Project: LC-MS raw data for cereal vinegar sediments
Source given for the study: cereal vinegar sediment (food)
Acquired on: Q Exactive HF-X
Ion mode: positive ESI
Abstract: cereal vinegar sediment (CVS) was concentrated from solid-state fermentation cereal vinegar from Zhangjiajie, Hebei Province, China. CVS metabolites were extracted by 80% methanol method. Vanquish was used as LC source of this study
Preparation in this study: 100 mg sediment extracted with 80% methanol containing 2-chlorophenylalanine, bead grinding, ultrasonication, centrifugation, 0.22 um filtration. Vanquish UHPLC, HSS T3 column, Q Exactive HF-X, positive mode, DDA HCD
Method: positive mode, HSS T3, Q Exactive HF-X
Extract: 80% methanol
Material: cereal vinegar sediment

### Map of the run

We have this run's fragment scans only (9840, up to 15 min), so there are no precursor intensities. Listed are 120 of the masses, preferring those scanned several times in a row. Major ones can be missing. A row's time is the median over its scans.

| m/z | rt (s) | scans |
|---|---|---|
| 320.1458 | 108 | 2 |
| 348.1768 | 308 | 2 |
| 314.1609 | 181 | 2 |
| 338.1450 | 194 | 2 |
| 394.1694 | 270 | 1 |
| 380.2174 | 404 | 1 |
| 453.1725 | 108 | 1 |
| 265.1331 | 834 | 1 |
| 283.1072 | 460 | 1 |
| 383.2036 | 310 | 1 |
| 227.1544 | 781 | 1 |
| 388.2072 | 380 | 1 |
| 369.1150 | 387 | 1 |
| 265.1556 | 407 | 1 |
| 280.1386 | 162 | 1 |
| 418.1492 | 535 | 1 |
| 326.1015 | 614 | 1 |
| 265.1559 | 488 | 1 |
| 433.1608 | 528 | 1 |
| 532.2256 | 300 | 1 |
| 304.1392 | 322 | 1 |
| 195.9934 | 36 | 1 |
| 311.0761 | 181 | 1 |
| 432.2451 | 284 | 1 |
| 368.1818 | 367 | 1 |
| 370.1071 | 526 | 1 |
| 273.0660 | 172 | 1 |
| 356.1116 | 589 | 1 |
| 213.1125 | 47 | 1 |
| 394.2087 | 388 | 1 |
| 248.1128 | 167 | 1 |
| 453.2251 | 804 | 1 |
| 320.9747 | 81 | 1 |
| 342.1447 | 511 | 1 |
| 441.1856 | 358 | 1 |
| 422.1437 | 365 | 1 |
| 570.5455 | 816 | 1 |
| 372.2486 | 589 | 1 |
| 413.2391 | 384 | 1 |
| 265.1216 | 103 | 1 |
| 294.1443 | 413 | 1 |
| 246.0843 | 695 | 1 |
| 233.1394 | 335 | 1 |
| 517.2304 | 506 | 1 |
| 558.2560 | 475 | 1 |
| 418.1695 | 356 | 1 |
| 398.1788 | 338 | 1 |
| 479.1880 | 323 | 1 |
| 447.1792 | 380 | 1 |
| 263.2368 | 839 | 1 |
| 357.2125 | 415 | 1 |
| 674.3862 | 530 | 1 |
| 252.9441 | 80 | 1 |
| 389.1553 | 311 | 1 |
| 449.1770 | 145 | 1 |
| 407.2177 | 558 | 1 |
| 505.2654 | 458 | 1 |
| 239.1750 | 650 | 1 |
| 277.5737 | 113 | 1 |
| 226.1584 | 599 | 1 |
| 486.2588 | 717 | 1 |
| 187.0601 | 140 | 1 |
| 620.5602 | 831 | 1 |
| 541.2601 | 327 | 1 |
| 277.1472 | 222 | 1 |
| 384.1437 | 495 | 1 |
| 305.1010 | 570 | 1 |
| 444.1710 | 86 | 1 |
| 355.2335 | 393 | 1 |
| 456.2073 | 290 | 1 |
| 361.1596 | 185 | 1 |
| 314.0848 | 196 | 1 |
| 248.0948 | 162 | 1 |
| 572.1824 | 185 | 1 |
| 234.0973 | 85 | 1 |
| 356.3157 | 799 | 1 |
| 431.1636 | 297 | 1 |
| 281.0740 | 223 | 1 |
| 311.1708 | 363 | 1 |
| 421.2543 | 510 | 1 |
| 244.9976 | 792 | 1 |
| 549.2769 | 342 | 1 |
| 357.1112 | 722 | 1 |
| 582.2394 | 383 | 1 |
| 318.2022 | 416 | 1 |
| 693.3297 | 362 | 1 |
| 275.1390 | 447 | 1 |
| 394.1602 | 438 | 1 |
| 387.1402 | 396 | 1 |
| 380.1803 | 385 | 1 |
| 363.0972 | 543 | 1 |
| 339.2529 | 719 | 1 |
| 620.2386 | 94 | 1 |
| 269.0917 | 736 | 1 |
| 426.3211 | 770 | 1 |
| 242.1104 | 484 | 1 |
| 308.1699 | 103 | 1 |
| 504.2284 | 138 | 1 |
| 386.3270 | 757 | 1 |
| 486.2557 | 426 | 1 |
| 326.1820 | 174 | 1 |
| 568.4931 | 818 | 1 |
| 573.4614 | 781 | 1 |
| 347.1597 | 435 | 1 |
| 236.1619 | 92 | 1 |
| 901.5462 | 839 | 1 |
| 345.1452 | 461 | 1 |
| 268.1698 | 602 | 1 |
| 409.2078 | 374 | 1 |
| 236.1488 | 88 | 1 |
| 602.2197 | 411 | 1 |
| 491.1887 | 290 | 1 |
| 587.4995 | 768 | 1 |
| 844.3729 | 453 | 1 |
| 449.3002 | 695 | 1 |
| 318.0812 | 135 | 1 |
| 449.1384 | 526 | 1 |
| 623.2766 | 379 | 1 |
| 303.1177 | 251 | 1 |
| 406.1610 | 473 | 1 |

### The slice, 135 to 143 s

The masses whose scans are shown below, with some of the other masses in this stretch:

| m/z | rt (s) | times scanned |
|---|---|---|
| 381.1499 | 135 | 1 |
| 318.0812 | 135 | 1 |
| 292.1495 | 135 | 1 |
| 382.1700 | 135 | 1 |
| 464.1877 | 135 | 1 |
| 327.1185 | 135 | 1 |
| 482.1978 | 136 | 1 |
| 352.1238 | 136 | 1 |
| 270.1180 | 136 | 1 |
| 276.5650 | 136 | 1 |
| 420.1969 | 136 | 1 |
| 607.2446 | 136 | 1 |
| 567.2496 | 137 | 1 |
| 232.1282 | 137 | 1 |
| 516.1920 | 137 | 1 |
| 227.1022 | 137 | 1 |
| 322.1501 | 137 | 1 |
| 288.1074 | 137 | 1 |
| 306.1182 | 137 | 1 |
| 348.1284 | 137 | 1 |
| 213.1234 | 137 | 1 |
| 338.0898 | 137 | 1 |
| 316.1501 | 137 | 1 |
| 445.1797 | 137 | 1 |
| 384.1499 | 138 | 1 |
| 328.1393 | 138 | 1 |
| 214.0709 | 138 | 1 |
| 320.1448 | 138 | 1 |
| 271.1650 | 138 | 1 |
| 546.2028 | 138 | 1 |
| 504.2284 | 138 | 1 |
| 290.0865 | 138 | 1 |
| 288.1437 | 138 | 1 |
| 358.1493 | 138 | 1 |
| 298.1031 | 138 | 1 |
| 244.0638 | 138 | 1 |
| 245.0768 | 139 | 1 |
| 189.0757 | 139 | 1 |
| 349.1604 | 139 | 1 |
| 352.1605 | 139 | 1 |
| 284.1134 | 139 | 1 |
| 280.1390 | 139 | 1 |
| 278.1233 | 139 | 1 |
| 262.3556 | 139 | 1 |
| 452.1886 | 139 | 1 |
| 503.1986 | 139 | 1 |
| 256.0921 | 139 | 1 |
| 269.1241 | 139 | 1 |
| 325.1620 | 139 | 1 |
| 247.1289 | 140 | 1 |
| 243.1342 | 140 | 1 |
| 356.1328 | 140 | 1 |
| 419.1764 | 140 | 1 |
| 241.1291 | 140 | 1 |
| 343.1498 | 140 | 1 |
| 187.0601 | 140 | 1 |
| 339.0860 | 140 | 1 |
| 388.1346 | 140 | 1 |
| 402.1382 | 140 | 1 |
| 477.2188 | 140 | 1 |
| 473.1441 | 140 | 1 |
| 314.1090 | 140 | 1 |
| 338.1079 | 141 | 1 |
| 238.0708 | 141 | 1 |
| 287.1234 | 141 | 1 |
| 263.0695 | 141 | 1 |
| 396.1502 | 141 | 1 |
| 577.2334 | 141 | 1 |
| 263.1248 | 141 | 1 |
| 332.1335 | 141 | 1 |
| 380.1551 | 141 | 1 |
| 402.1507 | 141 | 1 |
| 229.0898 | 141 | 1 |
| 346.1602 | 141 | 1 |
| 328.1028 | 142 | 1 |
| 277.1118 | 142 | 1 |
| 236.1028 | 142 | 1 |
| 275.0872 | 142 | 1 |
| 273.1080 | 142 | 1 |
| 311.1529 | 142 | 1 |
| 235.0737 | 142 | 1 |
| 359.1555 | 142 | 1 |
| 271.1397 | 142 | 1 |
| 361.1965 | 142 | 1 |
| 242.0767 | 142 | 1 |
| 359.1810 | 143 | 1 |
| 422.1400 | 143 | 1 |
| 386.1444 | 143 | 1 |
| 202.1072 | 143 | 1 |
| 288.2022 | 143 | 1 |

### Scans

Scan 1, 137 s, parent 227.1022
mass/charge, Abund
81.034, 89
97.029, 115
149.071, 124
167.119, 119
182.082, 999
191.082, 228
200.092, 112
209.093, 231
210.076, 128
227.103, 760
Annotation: Composition C10H15N2O4+; not identified further.
Annotated peaks:
  m/z 81.034 C5H5O+
  m/z 97.029 C5H5O2+
  m/z 149.071 C8H9N2O+ loss of C2H6O3
  m/z 182.082 C9H12NO3+ loss of CH3NO
  m/z 191.082 C10H11N2O2+ loss of 2 H2O
  m/z 200.092 C9H14NO4+ loss of HCN
  m/z 209.093 C10H13N2O3+ loss of H2O
  m/z 210.076 C10H12NO4+ loss of NH3
  m/z 227.103 C10H15N2O4+ precursor

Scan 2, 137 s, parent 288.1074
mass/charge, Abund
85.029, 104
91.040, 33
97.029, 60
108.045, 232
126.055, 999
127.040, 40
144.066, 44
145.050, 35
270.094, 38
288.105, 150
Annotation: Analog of 2-methyl-3-[(2S,3R,4S,5S,6R)-3,4,5-trihydroxy-6-(hydroxymethyl)oxan-2-yl]oxypyran-4-one (Cc1occc(=O)c1OC1OC(CO)C(O)C(O)C1O); mass difference -0.9840, +HN -O. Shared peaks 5, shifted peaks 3. Ion C12H18NO7+, neutral C12H17NO7. Suggests O replaced by NH (such as acid to amide). The scaffold is a hypothesis.
Annotated peaks:
  m/z 85.029 C4H5O2+
  m/z 91.040 C3H7O3+
  m/z 97.029 C5H5O2+
  m/z 108.045 C6H6NO+
  m/z 126.055 C6H8NO2+
  m/z 127.040 C6H7O3+
  m/z 144.066 C6H10NO3+
  m/z 145.050 C6H9O4+

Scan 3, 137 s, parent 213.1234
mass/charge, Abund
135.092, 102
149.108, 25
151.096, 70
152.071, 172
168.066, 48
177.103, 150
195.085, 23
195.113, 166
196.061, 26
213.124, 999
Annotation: Composition C10H17N2O3+; not identified further.
Annotated peaks:
  m/z 135.092 C8H11N2+ loss of C2H6O3
  m/z 149.108 C9H13N2+ loss of CH2O2 + H2O
  m/z 152.071 C8H10NO2+ loss of C2H7NO
  m/z 168.066 C8H10NO3+ loss of C2H7N
  m/z 177.103 C10H13N2O+ loss of 2 H2O
  m/z 195.113 C10H15N2O2+ loss of H2O
  m/z 213.124 C10H17N2O3+ precursor

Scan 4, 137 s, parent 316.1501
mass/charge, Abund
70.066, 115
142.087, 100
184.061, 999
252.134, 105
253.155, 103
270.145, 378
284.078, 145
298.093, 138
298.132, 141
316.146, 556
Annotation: Likely formula C13H21N3O6 ([M+H]+, ion C13H22N3O6+).
Structure candidates for C13H21N3O6 [M+H]+, most likely first:
  Trofinetide, CC1(C(=O)NC(CCC(=O)O)C(=O)O)CCCN1C(=O)CN 0.10
  not listed 0.90
Annotated peaks:
  m/z 70.066 C4H8N+
  m/z 142.087 C7H12NO2+
  m/z 184.061 C8H10NO4+
  m/z 270.145 C12H20N3O4+ loss of CH2O2

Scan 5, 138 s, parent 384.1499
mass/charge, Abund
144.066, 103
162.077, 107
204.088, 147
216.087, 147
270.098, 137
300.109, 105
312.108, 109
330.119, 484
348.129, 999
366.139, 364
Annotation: Likely formula C14H25NO11 ([M+H]+, ion C14H26NO11+).
Annotated peaks:
  m/z 144.066 C6H10NO3+
  m/z 162.077 C6H12NO4+
  m/z 204.088 C8H14NO5+
  m/z 216.087 C9H14NO5+
  m/z 270.098 C12H16NO6+
  m/z 300.109 C13H18NO7+
  m/z 312.108 C14H18NO7+
  m/z 330.119 C14H20NO8+ loss of 3 H2O
  m/z 348.129 C14H22NO9+ loss of 2 H2O

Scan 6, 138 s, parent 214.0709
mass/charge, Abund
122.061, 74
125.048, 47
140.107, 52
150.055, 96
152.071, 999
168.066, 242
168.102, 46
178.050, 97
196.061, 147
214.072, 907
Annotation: Composition C9H12NO5+; not identified further.
Annotated peaks:
  m/z 122.061 C7H8NO+ loss of C2H4O4
  m/z 150.055 C8H8NO2+ loss of CH2O2 + H2O
  m/z 152.071 C8H10NO2+ loss of CH2O3
  m/z 168.066 C8H10NO3+ loss of CH2O2
  m/z 178.050 C9H8NO3+ loss of 2 H2O
  m/z 196.061 C9H10NO4+ loss of H2O
  m/z 214.072 C9H12NO5+ precursor

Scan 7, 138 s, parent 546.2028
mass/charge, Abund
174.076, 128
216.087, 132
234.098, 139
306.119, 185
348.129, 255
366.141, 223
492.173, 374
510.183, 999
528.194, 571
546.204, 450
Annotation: Likely formula C20H35NO16 ([M+H]+, ion C20H36NO16+).
Annotated peaks:
  m/z 174.076 C7H12NO4+
  m/z 216.087 C9H14NO5+
  m/z 234.098 C9H16NO6+
  m/z 306.119 C12H20NO8+
  m/z 348.129 C14H22NO9+
  m/z 366.141 C14H24NO10+
  m/z 492.173 C20H30NO13+ loss of 3 H2O
  m/z 510.183 C20H32NO14+ loss of 2 H2O
  m/z 528.194 C20H34NO15+ loss of H2O
  m/z 546.204 C20H36NO16+ precursor

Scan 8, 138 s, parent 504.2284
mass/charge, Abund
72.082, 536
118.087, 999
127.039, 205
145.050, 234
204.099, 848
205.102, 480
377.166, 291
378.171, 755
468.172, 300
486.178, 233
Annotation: By mass alone: 127.039 C6H7O3+, 118.087 C5H12NO2+, 72.082 C4H10N+.

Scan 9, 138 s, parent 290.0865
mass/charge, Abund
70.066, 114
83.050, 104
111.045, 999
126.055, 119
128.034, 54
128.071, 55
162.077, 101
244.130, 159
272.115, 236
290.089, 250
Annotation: Tentative formulas, best first: C11H16NO8+, score 0.51. If C11H16NO8+: assigned ions: 162.077 C6H12NO4+, 128.071 C6H10NO2+, 128.034 C5H6NO3+, 126.055 C6H8NO2+, 111.045 C6H7O2+, 83.050 C5H7O+, 70.066 C4H8N+.

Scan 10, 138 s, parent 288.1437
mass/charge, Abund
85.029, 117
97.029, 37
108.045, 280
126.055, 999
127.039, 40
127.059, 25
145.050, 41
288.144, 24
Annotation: Composition C13H22NO6+; not identified further.
Annotated peaks:
  m/z 85.029 C4H5O2+
  m/z 108.045 C6H6NO+
  m/z 126.055 C6H8NO2+
  m/z 127.039 C6H7O3+
  m/z 145.050 C6H9O4+
  m/z 288.144 C13H22NO6+ precursor

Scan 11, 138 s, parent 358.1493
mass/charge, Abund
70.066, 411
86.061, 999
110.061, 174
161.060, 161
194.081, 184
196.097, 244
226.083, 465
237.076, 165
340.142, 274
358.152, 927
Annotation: Precursor loses C6H10O5 to 196.097. By mass alone: 110.061 C6H8NO+, 86.061 C4H8NO+, 70.066 C4H8N+.

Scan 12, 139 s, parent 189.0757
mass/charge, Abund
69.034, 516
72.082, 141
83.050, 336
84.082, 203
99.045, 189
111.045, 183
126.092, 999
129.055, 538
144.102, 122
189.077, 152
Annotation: Precursor loses C2H4O2 to 129.055. By mass alone: 129.055 C6H9O3+, 126.092 C7H12NO+, 111.045 C6H7O2+, 99.045 C5H7O2+, 84.082 C5H10N+, 83.050 C5H7O+, 69.034 C4H5O+.

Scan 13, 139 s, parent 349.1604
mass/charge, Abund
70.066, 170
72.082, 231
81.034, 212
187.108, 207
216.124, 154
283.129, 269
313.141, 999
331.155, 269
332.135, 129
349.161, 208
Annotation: Likely formula C14H24N2O8 ([M+H]+, ion C14H25N2O8+).
Annotated peaks:
  m/z 70.066 C4H8N+
  m/z 72.082 C4H10N+
  m/z 81.034 C5H5O+
  m/z 187.108 C8H15N2O3+
  m/z 216.124 C10H18NO4+
  m/z 283.129 C13H19N2O5+
  m/z 313.141 C14H21N2O6+ loss of 2 H2O
  m/z 332.135 C14H22NO8+ loss of NH3
  m/z 349.161 C14H25N2O8+ precursor

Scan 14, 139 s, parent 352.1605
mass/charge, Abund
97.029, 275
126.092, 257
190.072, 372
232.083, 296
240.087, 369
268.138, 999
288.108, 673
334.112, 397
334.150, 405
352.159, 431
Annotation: Precursor loses H2O to 334.150. By mass alone: 126.092 C7H12NO+, 97.029 C5H5O2+.

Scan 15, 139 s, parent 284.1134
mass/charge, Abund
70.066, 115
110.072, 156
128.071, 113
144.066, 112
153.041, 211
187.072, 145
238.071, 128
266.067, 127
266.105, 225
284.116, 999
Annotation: Precursor loses H2O to 266.105. By mass alone: 144.066 C6H10NO3+, 128.071 C6H10NO2+, 110.072 C5H8N3+, 70.066 C4H8N+.

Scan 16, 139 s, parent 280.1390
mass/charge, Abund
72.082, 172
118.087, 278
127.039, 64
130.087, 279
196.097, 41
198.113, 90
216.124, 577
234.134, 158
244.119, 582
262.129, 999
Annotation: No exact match. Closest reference: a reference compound, CC(C)CC(NC(C=O)C(O)C(O)C(O)CO)C(=O)O ([M+H]+ 294.1547), shifted by -14.0157 (-CH2). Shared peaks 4, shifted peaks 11. Formula C11H21NO7, [M+H]+. Treat the relationship as a lead only.
Annotated peaks:
  m/z 72.082 C4H10N+
  m/z 118.087 C5H12NO2+
  m/z 127.039 C6H7O3+
  m/z 196.097 C10H14NO3+
  m/z 198.113 C10H16NO3+
  m/z 216.124 C10H18NO4+ loss of CH2O2 + H2O
  m/z 234.134 C10H20NO5+ loss of CH2O2
  m/z 244.119 C11H18NO5+ loss of 2 H2O
  m/z 262.129 C11H20NO6+ loss of H2O

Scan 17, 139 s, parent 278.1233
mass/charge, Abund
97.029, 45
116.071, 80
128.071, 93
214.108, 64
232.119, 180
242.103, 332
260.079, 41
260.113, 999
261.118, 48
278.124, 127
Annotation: Likely formula C11H19NO7 ([M+H]+, ion C11H20NO7+). Class: Carboxylic acids and derivatives.
Structure candidates for C11H19NO7 [M+H]+, most likely first:
  N-(1-Deoxy-1-fructosyl)proline, O=C(O)C1CCCN1CC1(O)OC(CO)C(O)C1O 0.27
  O=C(O)C1CCCN1CC1(O)OCC(O)C(O)C1O 0.16
  O=C(OCC1OC(O)C(O)C(O)C1O)C1CCCN1 0.04
  O=CC(O)C(O)C(O)C(O)CN1CCCC1C(=O)O (in silico) 0.04
  not listed 0.49
Annotated peaks:
  m/z 97.029 C5H5O2+
  m/z 116.071 C5H10NO2+
  m/z 128.071 C6H10NO2+
  m/z 214.108 C10H16NO4+ loss of CH2O2 + H2O
  m/z 232.119 C10H18NO5+ loss of CH2O2
  m/z 242.103 C11H16NO5+ loss of 2 H2O
  m/z 260.113 C11H18NO6+ loss of H2O
  m/z 278.124 C11H20NO7+ precursor

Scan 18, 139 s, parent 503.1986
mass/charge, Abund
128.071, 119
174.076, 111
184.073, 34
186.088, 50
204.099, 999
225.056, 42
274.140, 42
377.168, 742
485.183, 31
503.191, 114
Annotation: By mass alone: 128.071 C6H10NO2+. Tentative formulas, best first: C20H31N4O11+, score 0.17.

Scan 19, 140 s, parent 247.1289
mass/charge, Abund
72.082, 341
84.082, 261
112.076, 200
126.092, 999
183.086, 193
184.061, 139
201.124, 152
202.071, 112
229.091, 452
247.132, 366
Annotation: Likely formula C10H18N2O5 ([M+H]+, ion C10H19N2O5+). Class: Carboxylic acids and derivatives.
Annotated peaks:
  m/z 72.082 C4H10N+
  m/z 84.082 C5H10N+
  m/z 112.076 C6H10NO+
  m/z 126.092 C7H12NO+
  m/z 184.061 C8H10NO4+
  m/z 201.124 C9H17N2O3+ loss of CH2O2
  m/z 202.071 C8H12NO5+ loss of C2H7N
  m/z 247.132 C10H19N2O5+ precursor

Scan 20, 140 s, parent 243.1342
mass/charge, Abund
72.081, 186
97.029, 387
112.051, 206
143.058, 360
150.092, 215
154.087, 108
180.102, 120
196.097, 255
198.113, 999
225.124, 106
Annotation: Composition C11H19N2O4+; not identified further.
Annotated peaks:
  m/z 72.081 C4H10N+
  m/z 97.029 C5H5O2+
  m/z 150.092 C9H12NO+ loss of C2H7NO3
  m/z 154.087 C8H12NO2+ loss of C3H7NO2
  m/z 180.102 C10H14NO2+ loss of CH5NO2
  m/z 196.097 C10H14NO3+ loss of CH5NO
  m/z 198.113 C10H16NO3+ loss of CH3NO
  m/z 225.124 C11H17N2O3+ loss of H2O

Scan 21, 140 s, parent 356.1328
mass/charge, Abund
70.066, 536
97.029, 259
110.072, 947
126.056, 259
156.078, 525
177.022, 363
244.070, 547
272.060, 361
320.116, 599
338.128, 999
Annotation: By mass alone: 156.078 C6H10N3O2+, 126.056 C6H8NO2+, 110.072 C5H8N3+, 97.029 C5H5O2+, 70.066 C4H8N+.

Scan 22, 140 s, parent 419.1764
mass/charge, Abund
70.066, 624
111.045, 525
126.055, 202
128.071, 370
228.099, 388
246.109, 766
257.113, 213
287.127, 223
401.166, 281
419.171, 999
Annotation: By mass alone: 128.071 C6H10NO2+, 126.055 C6H8NO2+, 111.045 C6H7O2+, 70.066 C4H8N+. Tentative formulas, best first: C16H27N4O9+, score 0.08.

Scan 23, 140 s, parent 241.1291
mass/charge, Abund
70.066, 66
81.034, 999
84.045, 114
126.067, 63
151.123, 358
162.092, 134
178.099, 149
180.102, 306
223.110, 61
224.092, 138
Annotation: Tentative formulas, best first: C10H17N4O3+, score 0.66. Top candidate: [M+H]+ of C10H16N4O3. If C10H17N4O3+: fragments: 178.099 C9H12N3O+, 151.123 C9H15N2+, 126.067 C5H8N3O+, 84.045 C4H6NO+, 81.034 C5H5O+, 70.066 C4H8N+.

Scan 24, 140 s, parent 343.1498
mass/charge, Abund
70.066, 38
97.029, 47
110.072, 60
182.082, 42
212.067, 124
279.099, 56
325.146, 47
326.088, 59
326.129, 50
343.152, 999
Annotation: Tentative composition C15H23N2O7+. This spectrum alone may not be enough to confirm it.
Annotated peaks:
  m/z 70.066 C4H8N+
  m/z 97.029 C5H5O2+
  m/z 182.082 C9H12NO3+
  m/z 279.099 C13H15N2O5+
  m/z 343.152 C15H23N2O7+ precursor

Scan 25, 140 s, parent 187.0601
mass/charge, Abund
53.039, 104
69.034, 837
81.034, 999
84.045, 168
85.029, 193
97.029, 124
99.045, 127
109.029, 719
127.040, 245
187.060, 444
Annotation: Composition C8H11O5+; not identified further.
Structure candidates for C8H12O6 [M+H-H2O]+, most likely first:
  CC(=O)OC1C(O)C2COC(O2)C1O 0.24
  CC(=O)OC1C2OCC(O2)C(O)C1O 0.23
  not listed 0.53
Annotated peaks:
  m/z 53.039 C4H5+
  m/z 69.034 C4H5O+
  m/z 81.034 C5H5O+
  m/z 85.029 C4H5O2+
  m/z 97.029 C5H5O2+ loss of C3H6O3
  m/z 99.045 C5H7O2+ loss of C3H4O3
  m/z 109.029 C6H5O2+ loss of C2H6O3
  m/z 127.040 C6H7O3+ loss of C2H4O2
  m/z 187.060 C8H11O5+ precursor

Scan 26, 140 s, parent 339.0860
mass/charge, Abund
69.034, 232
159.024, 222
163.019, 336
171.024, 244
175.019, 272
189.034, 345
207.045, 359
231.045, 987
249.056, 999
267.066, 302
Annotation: Precursor loses C5H8O4 to 207.045, C6H12O6 to 159.024. By mass alone: 69.034 C4H5O+.

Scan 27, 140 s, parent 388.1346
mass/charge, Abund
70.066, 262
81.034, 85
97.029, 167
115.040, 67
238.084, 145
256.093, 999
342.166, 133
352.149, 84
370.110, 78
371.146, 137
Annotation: Tentative composition C15H22N3O9+.
Annotated peaks:
  m/z 70.066 C4H8N+
  m/z 81.034 C5H5O+
  m/z 97.029 C5H5O2+
  m/z 115.040 C5H7O3+
  m/z 238.084 C10H12N3O4+
  m/z 256.093 C10H14N3O5+

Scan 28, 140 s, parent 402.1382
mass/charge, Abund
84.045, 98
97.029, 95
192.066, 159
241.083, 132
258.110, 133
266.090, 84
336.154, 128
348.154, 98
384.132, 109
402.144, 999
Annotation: By mass alone: 97.029 C5H5O2+, 84.045 C4H6NO+.

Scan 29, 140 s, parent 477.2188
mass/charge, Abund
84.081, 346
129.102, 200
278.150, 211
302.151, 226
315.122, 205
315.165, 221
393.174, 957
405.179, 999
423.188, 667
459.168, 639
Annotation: By mass alone: 84.081 C5H10N+.

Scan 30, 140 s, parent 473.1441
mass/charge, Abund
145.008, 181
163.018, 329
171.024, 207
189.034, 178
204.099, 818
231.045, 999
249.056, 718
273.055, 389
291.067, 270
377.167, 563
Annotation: No annotation.

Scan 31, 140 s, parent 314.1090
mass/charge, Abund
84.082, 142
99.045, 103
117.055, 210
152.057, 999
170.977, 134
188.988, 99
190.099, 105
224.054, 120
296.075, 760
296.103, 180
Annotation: Precursor loses C6H10O5 to 152.057. By mass alone: 117.055 C5H9O3+, 99.045 C5H7O2+, 84.082 C5H10N+.

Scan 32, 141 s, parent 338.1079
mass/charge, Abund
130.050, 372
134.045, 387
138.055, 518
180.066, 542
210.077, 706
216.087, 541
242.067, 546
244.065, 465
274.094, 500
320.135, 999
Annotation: Likely formula C12H19NO10 ([M+H]+, ion C12H20NO10+).
Annotated peaks:
  m/z 130.050 C5H8NO3+
  m/z 134.045 C4H8NO4+
  m/z 138.055 C7H8NO2+
  m/z 180.066 C9H10NO3+
  m/z 210.077 C10H12NO4+
  m/z 216.087 C9H14NO5+
  m/z 242.067 C10H12NO6+
  m/z 274.094 C11H16NO7+ loss of CH2O2 + H2O

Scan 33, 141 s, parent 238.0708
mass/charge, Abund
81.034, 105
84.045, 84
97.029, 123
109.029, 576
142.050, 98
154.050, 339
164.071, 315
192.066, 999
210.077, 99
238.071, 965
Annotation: Composition C11H12NO5+; not identified further. Class: Carboxylic acids and derivatives.
Annotated peaks:
  m/z 81.034 C5H5O+
  m/z 84.045 C4H6NO+
  m/z 97.029 C5H5O2+
  m/z 109.029 C6H5O2+
  m/z 142.050 C6H8NO3+ loss of C5H4O2
  m/z 154.050 C7H8NO3+ loss of C4H4O2
  m/z 164.071 C9H10NO2+ loss of C2H2O3
  m/z 192.066 C10H10NO3+ loss of CH2O2
  m/z 210.077 C10H12NO4+ loss of CO
  m/z 238.071 C11H12NO5+ precursor

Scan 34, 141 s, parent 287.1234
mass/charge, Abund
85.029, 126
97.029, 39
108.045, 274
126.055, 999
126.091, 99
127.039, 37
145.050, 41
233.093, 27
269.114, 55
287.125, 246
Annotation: Composition C12H19N2O6+; not identified further.
Annotated peaks:
  m/z 85.029 C4H5O2+
  m/z 108.045 C6H6NO+
  m/z 126.055 C6H8NO2+
  m/z 126.091 C7H12NO+
  m/z 145.050 C6H9O4+
  m/z 269.114 C12H17N2O5+ loss of H2O
  m/z 287.125 C12H19N2O6+ precursor

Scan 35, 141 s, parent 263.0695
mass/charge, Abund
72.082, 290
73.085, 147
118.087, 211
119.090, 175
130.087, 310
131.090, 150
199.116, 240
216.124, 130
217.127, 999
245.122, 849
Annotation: By mass alone: 130.087 C6H12NO2+, 118.087 C5H12NO2+, 72.082 C4H10N+.

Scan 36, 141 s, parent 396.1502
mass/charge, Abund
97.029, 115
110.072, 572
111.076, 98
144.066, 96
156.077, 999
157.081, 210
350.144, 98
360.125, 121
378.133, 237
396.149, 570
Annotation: By mass alone: 156.077 C6H10N3O2+, 144.066 C6H10NO3+, 110.072 C5H8N3+, 97.029 C5H5O2+.

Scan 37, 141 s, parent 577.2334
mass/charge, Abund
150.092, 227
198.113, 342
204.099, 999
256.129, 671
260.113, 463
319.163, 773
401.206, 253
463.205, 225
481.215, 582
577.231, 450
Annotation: By mass alone: 150.092 C9H12NO+.

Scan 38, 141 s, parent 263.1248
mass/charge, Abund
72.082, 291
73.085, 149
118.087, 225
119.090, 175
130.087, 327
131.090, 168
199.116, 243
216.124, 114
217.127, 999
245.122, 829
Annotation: By mass alone: 130.087 C6H12NO2+, 118.087 C5H12NO2+, 72.082 C4H10N+.

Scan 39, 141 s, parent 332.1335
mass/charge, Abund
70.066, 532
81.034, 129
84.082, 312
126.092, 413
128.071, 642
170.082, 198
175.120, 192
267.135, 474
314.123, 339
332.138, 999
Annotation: Precursor loses C6H10O5 to 170.082. By mass alone: 170.082 C8H12NO3+, 128.071 C6H10NO2+, 126.092 C7H12NO+, 84.082 C5H10N+, 81.034 C5H5O+, 70.066 C4H8N+.

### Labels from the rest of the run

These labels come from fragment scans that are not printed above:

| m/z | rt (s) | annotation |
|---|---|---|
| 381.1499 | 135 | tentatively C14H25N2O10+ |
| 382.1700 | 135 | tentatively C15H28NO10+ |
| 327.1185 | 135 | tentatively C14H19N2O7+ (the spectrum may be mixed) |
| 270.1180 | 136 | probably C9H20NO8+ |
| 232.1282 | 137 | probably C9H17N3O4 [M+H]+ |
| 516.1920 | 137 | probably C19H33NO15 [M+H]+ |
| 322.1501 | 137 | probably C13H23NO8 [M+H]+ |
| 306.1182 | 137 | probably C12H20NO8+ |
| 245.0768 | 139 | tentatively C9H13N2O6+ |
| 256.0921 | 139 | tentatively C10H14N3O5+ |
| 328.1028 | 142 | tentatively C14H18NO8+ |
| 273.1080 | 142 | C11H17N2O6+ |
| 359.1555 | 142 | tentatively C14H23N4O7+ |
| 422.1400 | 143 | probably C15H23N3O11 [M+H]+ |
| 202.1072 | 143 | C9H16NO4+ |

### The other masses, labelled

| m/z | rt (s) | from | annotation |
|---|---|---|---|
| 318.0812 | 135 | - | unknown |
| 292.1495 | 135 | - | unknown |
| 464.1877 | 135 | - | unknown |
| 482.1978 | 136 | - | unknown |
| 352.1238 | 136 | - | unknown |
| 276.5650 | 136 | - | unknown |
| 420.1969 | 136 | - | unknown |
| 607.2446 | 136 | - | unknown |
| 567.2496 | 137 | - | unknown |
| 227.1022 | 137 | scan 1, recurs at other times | C10H15N2O4+ (perhaps background, or a peak's tail) |
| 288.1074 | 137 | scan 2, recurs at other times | C12H18NO7+ (perhaps background, or a peak's tail) |
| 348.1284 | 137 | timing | probably [M+H-2H2O]+ of the molecule that gives 384.1499 (C14H25NO11) |
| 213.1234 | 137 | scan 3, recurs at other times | C10H17N2O3+ (perhaps background, or a peak's tail) |
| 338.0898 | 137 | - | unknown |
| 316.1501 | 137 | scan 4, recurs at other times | probably C13H21N3O6 [M+H]+ (perhaps background, or a peak's tail) |
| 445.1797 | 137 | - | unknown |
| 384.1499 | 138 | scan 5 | probably C14H25NO11 [M+H]+ |
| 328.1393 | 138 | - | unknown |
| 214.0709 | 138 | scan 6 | C9H12NO5+ |
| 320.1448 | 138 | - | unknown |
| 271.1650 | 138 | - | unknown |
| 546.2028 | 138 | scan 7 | probably C20H35NO16 [M+H]+ |
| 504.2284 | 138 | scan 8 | unknown |
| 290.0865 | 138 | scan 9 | unknown |
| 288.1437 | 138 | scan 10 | C13H22NO6+ |
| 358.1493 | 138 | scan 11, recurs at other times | unknown (perhaps background, or a peak's tail) |
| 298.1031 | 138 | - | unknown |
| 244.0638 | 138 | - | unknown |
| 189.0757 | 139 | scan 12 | unknown |
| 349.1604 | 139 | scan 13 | probably C14H24N2O8 [M+H]+ |
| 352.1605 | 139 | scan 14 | unknown |
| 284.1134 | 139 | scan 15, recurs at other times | unknown (perhaps background, or a peak's tail) |
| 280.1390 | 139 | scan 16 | probably C11H21NO7 [M+H]+ |
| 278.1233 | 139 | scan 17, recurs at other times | probably C11H19NO7 [M+H]+ (perhaps background, or a peak's tail) |
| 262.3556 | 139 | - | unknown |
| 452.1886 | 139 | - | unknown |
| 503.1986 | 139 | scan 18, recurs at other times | unknown (perhaps background, or a peak's tail) |
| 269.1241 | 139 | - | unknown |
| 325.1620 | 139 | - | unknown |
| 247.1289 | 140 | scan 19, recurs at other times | probably C10H18N2O5 [M+H]+ (perhaps background, or a peak's tail) |
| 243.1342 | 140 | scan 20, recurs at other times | C11H19N2O4+ (perhaps background, or a peak's tail) |
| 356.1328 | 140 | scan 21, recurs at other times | unknown (perhaps background, or a peak's tail) |
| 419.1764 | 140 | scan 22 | unknown |
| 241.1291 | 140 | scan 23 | unknown |
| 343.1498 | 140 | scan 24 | tentatively C15H23N2O7+ |
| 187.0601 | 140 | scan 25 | C8H11O5+ |
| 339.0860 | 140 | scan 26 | unknown |
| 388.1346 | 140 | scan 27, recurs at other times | tentatively C15H22N3O9+ (perhaps background, or a peak's tail) |
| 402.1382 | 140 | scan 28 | unknown |
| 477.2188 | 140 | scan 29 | unknown |
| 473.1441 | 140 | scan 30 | unknown |
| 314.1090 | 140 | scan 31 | unknown |
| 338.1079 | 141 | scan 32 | probably C12H19NO10 [M+H]+ |
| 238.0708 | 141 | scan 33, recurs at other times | C11H12NO5+ (perhaps background, or a peak's tail) |
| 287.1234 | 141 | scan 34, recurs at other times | C12H19N2O6+ (perhaps background, or a peak's tail) |
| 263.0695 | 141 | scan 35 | unknown |
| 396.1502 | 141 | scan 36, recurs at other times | unknown (perhaps background, or a peak's tail) |
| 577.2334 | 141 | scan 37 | unknown |
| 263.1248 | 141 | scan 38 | unknown |
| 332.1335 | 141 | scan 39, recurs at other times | unknown (perhaps background, or a peak's tail) |
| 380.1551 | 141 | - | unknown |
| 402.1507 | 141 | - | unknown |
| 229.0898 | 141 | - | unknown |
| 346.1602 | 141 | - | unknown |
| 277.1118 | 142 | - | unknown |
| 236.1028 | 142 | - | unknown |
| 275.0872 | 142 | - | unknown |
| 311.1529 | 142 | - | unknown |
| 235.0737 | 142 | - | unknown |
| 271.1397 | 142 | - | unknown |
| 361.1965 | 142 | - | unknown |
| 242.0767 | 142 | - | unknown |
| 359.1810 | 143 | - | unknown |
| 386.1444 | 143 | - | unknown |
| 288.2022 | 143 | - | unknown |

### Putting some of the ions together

- At 138 s, 2 masses probably come from one molecule, C14H25NO11: 384.1499 [M+H]+ and 348.1284 [M+H-2H2O]+.